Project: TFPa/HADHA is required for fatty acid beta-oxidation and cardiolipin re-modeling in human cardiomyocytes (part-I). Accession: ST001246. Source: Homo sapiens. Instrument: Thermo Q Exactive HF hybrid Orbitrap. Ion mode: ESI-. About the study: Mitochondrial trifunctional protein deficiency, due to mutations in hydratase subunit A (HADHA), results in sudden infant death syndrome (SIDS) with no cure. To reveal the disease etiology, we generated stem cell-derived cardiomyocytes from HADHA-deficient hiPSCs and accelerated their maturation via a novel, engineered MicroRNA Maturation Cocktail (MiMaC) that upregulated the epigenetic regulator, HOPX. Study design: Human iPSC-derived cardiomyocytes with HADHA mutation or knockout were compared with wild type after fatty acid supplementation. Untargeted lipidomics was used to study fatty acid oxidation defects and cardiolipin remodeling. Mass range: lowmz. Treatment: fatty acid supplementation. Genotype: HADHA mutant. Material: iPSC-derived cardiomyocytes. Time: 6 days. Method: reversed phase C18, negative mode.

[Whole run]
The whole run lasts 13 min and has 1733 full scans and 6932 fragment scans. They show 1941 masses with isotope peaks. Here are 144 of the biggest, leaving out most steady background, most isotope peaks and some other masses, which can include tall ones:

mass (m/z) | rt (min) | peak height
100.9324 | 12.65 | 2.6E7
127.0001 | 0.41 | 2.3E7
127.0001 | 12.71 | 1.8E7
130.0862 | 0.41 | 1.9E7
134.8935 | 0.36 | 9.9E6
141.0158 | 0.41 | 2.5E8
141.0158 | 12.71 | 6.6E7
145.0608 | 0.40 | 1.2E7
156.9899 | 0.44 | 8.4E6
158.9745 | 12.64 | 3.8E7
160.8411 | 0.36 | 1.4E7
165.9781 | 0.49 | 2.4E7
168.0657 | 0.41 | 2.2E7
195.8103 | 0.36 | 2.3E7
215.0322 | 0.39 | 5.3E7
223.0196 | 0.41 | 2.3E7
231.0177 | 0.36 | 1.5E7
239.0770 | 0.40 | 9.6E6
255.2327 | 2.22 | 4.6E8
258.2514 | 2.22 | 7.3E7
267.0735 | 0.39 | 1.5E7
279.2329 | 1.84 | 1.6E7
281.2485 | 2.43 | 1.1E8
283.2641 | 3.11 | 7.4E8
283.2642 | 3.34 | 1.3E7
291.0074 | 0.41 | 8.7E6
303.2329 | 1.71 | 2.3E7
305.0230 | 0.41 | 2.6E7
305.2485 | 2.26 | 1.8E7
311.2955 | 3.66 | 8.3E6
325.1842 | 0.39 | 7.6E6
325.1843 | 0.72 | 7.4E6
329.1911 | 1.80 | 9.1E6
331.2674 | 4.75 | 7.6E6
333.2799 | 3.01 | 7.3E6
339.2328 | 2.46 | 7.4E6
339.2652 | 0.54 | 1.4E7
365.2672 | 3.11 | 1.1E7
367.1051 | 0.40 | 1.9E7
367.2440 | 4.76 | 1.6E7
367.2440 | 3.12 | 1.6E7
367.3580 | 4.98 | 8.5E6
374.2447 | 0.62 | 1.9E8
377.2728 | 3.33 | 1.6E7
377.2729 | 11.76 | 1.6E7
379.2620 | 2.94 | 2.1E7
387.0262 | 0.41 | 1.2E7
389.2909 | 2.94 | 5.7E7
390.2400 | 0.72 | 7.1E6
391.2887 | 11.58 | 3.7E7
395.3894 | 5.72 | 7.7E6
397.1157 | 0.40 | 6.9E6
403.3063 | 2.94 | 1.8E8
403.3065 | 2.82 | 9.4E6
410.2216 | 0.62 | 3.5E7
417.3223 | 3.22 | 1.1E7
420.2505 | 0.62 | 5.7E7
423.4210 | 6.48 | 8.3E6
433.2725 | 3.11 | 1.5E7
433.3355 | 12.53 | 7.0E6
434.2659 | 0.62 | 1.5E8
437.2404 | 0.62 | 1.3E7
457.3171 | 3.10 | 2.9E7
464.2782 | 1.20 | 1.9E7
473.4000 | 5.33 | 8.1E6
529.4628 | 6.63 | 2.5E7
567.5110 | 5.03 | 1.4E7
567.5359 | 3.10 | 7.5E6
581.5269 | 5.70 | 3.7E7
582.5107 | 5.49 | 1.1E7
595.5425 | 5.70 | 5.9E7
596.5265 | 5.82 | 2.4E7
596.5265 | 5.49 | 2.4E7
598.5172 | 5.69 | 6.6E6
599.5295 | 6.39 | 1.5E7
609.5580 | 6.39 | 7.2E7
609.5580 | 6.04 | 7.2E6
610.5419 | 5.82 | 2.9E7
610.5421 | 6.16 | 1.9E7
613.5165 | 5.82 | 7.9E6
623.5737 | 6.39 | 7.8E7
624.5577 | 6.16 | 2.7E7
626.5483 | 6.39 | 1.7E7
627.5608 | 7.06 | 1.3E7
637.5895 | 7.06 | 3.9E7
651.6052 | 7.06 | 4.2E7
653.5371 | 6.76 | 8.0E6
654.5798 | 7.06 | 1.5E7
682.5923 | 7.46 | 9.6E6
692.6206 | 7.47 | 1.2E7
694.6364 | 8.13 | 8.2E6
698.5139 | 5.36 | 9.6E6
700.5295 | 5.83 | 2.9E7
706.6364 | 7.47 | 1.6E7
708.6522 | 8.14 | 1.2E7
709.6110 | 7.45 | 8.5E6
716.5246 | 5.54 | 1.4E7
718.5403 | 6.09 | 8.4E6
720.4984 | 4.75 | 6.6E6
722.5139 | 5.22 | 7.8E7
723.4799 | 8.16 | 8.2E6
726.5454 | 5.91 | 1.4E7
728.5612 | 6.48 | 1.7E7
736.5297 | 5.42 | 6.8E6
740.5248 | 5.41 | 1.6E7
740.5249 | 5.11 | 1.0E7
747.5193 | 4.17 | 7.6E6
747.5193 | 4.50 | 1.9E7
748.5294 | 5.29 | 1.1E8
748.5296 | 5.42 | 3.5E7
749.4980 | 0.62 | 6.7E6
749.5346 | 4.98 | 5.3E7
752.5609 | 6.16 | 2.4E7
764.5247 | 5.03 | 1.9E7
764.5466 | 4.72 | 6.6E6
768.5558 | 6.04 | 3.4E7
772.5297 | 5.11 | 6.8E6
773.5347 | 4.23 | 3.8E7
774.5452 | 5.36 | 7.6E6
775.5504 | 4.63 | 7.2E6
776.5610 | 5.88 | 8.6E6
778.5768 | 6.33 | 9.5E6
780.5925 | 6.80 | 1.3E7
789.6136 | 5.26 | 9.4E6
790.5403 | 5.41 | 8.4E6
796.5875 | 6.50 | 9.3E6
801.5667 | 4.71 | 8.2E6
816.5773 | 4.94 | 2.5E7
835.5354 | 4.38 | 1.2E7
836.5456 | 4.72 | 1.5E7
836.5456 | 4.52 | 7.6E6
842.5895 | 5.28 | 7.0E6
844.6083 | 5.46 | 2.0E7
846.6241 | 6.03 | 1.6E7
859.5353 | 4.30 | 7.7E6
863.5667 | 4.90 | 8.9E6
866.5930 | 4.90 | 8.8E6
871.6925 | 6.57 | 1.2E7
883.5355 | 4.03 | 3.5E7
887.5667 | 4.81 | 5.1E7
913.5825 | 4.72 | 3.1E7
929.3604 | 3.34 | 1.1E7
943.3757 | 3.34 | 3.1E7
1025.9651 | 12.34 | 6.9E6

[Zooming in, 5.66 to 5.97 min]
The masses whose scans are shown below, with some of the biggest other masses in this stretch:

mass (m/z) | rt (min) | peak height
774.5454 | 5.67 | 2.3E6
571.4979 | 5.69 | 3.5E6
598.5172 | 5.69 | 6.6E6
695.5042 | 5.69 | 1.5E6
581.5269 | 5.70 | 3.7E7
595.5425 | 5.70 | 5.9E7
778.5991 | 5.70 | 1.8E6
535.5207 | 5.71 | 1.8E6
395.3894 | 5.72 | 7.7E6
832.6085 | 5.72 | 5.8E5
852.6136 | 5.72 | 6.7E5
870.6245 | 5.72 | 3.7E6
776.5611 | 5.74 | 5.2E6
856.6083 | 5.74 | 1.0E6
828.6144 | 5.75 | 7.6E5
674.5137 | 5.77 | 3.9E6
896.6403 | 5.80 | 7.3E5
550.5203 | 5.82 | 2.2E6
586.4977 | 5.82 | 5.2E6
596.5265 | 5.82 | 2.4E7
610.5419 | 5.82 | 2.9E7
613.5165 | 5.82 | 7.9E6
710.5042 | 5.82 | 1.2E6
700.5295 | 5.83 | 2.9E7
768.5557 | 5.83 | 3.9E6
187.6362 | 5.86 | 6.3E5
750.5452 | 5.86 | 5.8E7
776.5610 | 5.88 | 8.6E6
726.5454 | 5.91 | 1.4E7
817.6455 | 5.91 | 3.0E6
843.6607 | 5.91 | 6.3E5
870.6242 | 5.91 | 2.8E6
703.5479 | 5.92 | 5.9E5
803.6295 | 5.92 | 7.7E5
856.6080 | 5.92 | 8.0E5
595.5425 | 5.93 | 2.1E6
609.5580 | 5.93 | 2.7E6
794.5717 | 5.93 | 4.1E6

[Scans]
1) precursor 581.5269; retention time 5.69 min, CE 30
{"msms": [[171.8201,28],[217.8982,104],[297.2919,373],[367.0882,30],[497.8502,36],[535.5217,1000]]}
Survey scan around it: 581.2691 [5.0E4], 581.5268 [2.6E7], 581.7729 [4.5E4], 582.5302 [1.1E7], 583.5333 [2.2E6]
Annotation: Composition C35H69N2O4-; not identified further. Estimated probability 0.95. Class: Fatty Acyls.
Peaks:
  535.5217 C34H67N2O2- loss of CH2O2
  297.2919 C18H37N2O-

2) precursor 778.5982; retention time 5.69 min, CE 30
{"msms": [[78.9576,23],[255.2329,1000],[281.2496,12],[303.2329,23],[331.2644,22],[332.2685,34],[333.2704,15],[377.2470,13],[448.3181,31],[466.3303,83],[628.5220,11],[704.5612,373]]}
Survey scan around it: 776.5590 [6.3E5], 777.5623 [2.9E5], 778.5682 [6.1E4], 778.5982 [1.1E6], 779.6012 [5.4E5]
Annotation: C42H85NO9P-; most likely C40H82NO7P as [M+CH3COO]-. No structure assigned. Estimated probability 0.93.
Peaks:
  704.5612 C39H79NO7P- loss of C3H6O2
  466.3303 C23H49NO6P-
  255.2329 C16H31O2-

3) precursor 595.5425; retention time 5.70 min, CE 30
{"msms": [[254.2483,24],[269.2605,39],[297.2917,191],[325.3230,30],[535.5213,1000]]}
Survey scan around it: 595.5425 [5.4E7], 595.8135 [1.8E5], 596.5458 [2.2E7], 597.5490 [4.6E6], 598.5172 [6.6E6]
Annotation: Appears at about the same time as scan 1, and together they fit one molecule, C34H68N2O2, as [M+HCOO]- there and [M+CH3COO]- here. That would make the ion C36H71N2O4-.
Peaks:
  535.5213 C34H67N2O2- loss of C2H4O2
  297.2917 C18H37N2O-

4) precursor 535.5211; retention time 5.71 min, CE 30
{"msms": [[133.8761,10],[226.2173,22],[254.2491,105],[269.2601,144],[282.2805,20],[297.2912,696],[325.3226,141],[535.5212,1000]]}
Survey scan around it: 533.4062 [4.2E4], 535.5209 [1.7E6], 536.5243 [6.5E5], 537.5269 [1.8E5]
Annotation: Elutes with scan 1, and the two masses fit one molecule, C34H68N2O2, as [M+HCOO]- there and [M-H]- here. The ion is then C34H67N2O2-.
Peaks:
  535.5212 C34H67N2O2- (precursor)
  325.3226 C20H41N2O-
  297.2912 C18H37N2O-
  269.2601 C16H33N2O-
  254.2491 C16H32NO-

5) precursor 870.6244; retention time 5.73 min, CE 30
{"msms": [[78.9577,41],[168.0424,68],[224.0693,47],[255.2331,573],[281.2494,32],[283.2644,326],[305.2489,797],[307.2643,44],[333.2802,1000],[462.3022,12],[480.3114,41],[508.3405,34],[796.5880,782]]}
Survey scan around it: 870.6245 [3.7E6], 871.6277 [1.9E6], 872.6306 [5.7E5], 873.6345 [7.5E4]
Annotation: Fragments are those of a phosphatidylcholine. Mass fits PC 38:3, C46H86NO8P, as [M+CH3COO]-.
Peaks:
  796.5880 C45H83NO8P- loss of C3H6O2
  333.2802 C22H37O2-
  307.2643 C20H35O2-
  305.2489 C20H33O2-
  283.2644 C18H35O2-
  255.2331 C16H31O2-
  224.0693 C7H15NO5P-
  168.0424 C4H11NO4P-

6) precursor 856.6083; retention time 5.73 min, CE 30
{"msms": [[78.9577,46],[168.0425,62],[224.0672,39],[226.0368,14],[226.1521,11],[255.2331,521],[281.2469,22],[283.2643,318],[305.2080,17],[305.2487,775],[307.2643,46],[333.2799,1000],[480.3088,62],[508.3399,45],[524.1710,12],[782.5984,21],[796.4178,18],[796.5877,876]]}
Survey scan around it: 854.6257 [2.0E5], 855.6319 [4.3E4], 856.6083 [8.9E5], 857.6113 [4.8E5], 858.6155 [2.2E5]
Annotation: Appears at about the same time as scan 5, and the two masses fit one molecule, C46H86NO8P, as [M+CH3COO]- there and [M+HCOO]- here. Level 3: PC 38:3 | C46H86NO8P | [M+HCOO]-. Only the total of carbons and double bonds is known.
Peaks:
  796.5877 C45H83NO8P- loss of C2H4O2
  508.3399 C25H51NO7P-
  480.3088 C23H47NO7P-
  333.2799 C22H37O2-
  307.2643 C20H35O2-
  305.2487 C20H33O2-
  283.2643 C18H35O2-
  255.2331 C16H31O2-
  168.0425 C4H11NO4P-

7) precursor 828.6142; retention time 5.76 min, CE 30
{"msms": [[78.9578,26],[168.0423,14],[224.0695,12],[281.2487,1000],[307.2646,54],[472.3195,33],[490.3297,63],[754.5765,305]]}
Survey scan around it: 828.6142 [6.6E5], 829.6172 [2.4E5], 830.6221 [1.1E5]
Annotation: C46H87NO9P-; most likely C44H84NO7P as [M+CH3COO]-. No structure assigned. Estimated probability 0.95. Class: Glycerophospholipids.
Peaks:
  754.5765 C43H81NO7P- loss of C3H6O2
  490.3297 C25H49NO6P-
  307.2646 C20H35O2-
  281.2487 C18H33O2-

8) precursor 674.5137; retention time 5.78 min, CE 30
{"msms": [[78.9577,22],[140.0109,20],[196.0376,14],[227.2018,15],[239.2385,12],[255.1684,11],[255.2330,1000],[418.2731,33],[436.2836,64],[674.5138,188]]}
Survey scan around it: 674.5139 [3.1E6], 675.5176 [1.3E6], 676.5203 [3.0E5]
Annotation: C37H73NO7P-; most likely C37H74NO7P as [M-H]-. No structure assigned. Estimated probability 0.95.
Peaks:
  674.5138 C37H73NO7P- (precursor)
  436.2836 C21H43NO6P-
  255.2330 C16H31O2-

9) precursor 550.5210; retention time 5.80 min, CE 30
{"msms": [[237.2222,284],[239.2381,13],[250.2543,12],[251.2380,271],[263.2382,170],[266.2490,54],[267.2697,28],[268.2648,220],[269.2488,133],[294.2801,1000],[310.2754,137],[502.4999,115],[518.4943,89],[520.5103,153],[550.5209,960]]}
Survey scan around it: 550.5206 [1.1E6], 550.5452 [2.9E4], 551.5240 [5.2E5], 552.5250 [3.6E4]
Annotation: Lipid Cer 35:1;O2 (C35H69NO3, [M-H]-), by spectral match. Sum composition; the individual chains are not resolved. Belongs to ceramide.
Peaks:
  550.5209 C35H68NO3- (precursor)
  520.5103 C34H66NO2- loss of CH2O
  518.4943 C34H64NO2- loss of CH4O
  502.4999 C34H64NO- loss of CH4O2
  310.2754 C19H36NO2-
  294.2801 C19H36NO-
  269.2488 C17H33O2-
  268.2648 C17H34NO-
  263.2382 C18H31O-
  251.2380 C17H31O-
  250.2543 C17H32N-
  239.2381 C16H31O-
  237.2222 C16H29O-

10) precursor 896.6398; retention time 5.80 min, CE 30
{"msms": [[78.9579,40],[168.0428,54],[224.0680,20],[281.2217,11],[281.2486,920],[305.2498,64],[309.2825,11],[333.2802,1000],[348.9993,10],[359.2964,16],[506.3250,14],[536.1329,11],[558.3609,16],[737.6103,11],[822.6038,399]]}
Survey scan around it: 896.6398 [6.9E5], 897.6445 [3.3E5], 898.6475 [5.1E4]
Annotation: Lipid: PC 18:1_22:3 (C48H88NO8P, [M+CH3COO]-).
Peaks:
  822.6038 C47H85NO8P- loss of C3H6O2
  333.2802 C22H37O2-
  281.2486 C18H33O2-
  168.0428 C4H11NO4P-

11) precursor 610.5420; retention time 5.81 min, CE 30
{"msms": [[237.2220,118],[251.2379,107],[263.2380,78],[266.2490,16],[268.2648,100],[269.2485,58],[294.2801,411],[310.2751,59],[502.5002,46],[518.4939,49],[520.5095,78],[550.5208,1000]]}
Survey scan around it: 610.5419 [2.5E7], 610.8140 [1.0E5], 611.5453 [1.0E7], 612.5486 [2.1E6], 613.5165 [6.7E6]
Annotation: Appears at about the same time as scan 9, and the two masses fit one molecule, C35H69NO3, as [M-H]- there and [M+CH3COO]- here. Lipid Cer 35:1;O2 (C35H69NO3, [M+CH3COO]-), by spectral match. Compound class: ceramide.
Peaks:
  550.5208 C35H68NO3- loss of C2H4O2
  518.4939 C34H64NO2- loss of C3H8O3
  294.2801 C19H36NO-
  269.2485 C17H33O2-
  268.2648 C17H34NO-
  263.2380 C18H31O-
  251.2379 C17H31O-
  237.2220 C16H29O-

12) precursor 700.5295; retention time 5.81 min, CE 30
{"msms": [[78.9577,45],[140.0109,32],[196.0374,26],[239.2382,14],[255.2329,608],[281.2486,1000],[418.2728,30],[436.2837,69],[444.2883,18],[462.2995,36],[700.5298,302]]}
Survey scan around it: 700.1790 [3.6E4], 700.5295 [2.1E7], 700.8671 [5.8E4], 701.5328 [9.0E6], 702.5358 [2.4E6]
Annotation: C39H75NO7P-; most likely C39H76NO7P as [M-H]-. No structure assigned. Estimated probability 0.99. Class: Glycerophospholipids.
Peaks:
  700.5298 C39H75NO7P- (precursor)
  436.2837 C21H43NO6P-
  281.2486 C18H33O2-
  255.2329 C16H31O2-

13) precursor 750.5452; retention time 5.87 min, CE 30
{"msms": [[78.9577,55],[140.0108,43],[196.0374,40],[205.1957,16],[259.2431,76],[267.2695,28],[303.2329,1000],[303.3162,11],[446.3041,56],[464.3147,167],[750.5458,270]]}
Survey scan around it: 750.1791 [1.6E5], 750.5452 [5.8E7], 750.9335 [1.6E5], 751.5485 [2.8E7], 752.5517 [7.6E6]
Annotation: C43H77NO7P-; most likely C43H78NO7P as [M-H]-. No structure assigned. Estimated probability 1.00. Class: Glycerophospholipids.
Peaks:
  750.5458 C43H77NO7P- (precursor)
  464.3147 C23H47NO6P-
  446.3041 C23H45NO5P-
  303.2329 C20H31O2-
  259.2431 C19H31-
  140.0108 C2H7NO4P-

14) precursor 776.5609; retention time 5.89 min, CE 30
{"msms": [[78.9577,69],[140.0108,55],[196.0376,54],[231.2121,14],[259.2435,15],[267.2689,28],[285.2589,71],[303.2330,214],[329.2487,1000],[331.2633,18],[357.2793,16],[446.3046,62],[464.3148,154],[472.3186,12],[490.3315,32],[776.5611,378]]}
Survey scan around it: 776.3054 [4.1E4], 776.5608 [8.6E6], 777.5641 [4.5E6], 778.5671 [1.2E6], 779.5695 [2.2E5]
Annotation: C45H79NO7P-; most likely C45H80NO7P as [M-H]-. No structure assigned. Estimated probability 0.99. Class: Glycerophospholipids.
Peaks:
  776.5611 C45H79NO7P- (precursor)
  464.3148 C23H47NO6P-
  446.3046 C23H45NO5P-
  329.2487 C22H33O2-
  303.2330 C20H31O2-
  285.2589 C21H33-
  196.0376 C5H11NO5P-

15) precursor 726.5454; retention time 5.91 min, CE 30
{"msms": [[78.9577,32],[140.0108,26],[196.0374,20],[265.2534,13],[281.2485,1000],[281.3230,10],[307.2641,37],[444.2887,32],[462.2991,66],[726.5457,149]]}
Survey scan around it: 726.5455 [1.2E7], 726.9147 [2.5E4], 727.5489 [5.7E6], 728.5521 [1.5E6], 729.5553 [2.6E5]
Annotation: Lipid PE O-36:3 (C41H78NO7P, [M-H]-); chains and positions are not fixed. Estimated probability 0.98.
Peaks:
  726.5457 C41H77NO7P- (precursor)
  462.2991 C23H45NO6P-
  281.2485 C18H33O2-

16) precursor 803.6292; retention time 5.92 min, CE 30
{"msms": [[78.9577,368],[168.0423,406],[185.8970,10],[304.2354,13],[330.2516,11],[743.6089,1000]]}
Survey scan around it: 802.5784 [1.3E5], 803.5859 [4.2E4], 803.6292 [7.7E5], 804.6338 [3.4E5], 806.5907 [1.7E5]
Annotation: sphingomyelin; SM 38:1;O2; C43H87N2O6P; [M+HCOO]-.
Peaks:
  743.6089 C42H84N2O6P- loss of C2H4O2
  168.0423 C4H11NO4P-

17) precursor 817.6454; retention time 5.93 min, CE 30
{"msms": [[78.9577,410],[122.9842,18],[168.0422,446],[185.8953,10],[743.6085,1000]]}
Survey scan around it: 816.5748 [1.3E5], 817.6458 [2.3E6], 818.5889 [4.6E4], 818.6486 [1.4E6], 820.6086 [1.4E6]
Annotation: Elutes with scan 16, and together they fit one molecule, C43H87N2O6P, as [M+HCOO]- there and [M+CH3COO]- here. That would make the ion C45H90N2O8P-.
Peaks:
  743.6085 C42H84N2O6P- loss of C3H6O2
  168.0422 C4H11NO4P-

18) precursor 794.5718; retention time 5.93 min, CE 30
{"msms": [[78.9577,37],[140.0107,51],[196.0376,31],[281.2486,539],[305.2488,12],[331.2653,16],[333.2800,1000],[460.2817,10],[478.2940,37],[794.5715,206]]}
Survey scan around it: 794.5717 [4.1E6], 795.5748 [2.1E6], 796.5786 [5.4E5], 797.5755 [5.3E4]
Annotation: The fragments point to phosphatidylethanolamine: PE 18:1_22:3, C45H82NO8P, [M-H]-. Chain lengths come from the fragments; sn-positions and double-bond positions are open.
Peaks:
  794.5715 C45H81NO8P- (precursor)
  333.2800 C22H37O2-
  281.2486 C18H33O2-

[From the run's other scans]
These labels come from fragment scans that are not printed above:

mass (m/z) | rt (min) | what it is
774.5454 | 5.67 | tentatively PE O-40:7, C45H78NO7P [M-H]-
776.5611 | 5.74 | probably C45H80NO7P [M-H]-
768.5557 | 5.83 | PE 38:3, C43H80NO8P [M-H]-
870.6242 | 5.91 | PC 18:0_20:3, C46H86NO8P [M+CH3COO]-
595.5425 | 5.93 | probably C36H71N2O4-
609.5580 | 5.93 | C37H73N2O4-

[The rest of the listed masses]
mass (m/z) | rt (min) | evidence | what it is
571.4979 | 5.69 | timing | probably [M+Cl]- of the molecule that gives 595.5425 (C34H68N2O2)
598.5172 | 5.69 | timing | probably [M+NO3]- of the molecule that gives 595.5425 (C34H68N2O2)
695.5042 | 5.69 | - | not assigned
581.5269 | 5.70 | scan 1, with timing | probably [M+HCOO]- of the molecule that gives 595.5425 (C34H68N2O2)
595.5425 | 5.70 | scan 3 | C36H71N2O4-, which with 535.5207, 581.5269, 571.4979 and 598.5172 fits [M+CH3COO]- of C34H68N2O2
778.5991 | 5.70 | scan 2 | probably C40H82NO7P [M+CH3COO]-
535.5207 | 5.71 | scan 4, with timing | probably [M-H]- of the molecule that gives 595.5425 (C34H68N2O2)
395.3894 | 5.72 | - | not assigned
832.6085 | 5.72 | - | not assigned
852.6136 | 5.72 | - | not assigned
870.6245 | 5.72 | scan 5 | PC 38:3, C46H86NO8P [M+CH3COO]-
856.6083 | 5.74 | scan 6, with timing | probably [M+HCOO]- of the molecule that gives 870.6245 (PC 38:3)
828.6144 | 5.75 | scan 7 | probably C44H84NO7P [M+CH3COO]-
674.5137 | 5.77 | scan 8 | probably C37H74NO7P [M-H]-
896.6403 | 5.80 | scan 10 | PC 18:1_22:3, C48H88NO8P [M+CH3COO]-
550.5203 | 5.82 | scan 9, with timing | probably [M-H]- of the molecule that gives 610.5419 (putatively Cer 35:1;O2)
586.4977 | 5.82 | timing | probably [M+Cl]- of the molecule that gives 610.5419 (putatively Cer 35:1;O2)
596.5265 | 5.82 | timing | probably [M+HCOO]- of the molecule that gives 610.5419 (putatively Cer 35:1;O2)
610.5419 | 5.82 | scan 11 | putatively Cer 35:1;O2, C35H69NO3 [M+CH3COO]-
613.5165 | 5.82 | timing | probably [M+NO3]- of the molecule that gives 610.5419 (putatively Cer 35:1;O2)
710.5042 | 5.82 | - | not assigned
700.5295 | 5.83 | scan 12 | probably C39H76NO7P [M-H]-
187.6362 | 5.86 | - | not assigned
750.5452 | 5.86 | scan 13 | probably C43H78NO7P [M-H]-
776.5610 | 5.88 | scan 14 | probably C45H80NO7P [M-H]-
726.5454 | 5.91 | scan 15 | PE O-36:3, C41H78NO7P [M-H]-
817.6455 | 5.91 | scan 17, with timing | probably [M+CH3COO]- of the molecule that gives 803.6295 (SM 38:1;O2)
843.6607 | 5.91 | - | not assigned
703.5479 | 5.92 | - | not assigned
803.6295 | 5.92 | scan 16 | SM 38:1;O2, C43H87N2O6P [M+HCOO]-
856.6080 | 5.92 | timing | probably [M+HCOO]- of the molecule that gives 870.6242 (PC 18:0_20:3)
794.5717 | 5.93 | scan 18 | PE 18:1_22:3, C45H82NO8P [M-H]-

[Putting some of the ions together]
- At 5.70 min, 5 masses probably come from one molecule, C34H68N2O2: 595.5425 [M+CH3COO]-, 535.5207 [M-H]-, 581.5269 [M+HCOO]-, 571.4979 [M+Cl]- and 598.5172 [M+NO3]-.
- At 5.72 min, 2 masses probably come from one molecule, PC 38:3 (C46H86NO8P): 870.6245 [M+CH3COO]- and 856.6083 [M+HCOO]-.
- At 5.82 min, 5 masses probably come from one molecule, putatively Cer 35:1;O2 (C35H69NO3): 610.5419 [M+CH3COO]-, 550.5203 [M-H]-, 596.5265 [M+HCOO]-, 586.4977 [M+Cl]- and 613.5165 [M+NO3]-.
- At 5.91 min, 2 masses probably come from one molecule, PC 18:0_20:3 (C46H86NO8P): 870.6242 [M+CH3COO]- and 856.6080 [M+HCOO]-.
- At 5.92 min, 2 masses probably come from one molecule, SM 38:1;O2 (C43H87N2O6P): 803.6295 [M+HCOO]- and 817.6455 [M+CH3COO]-.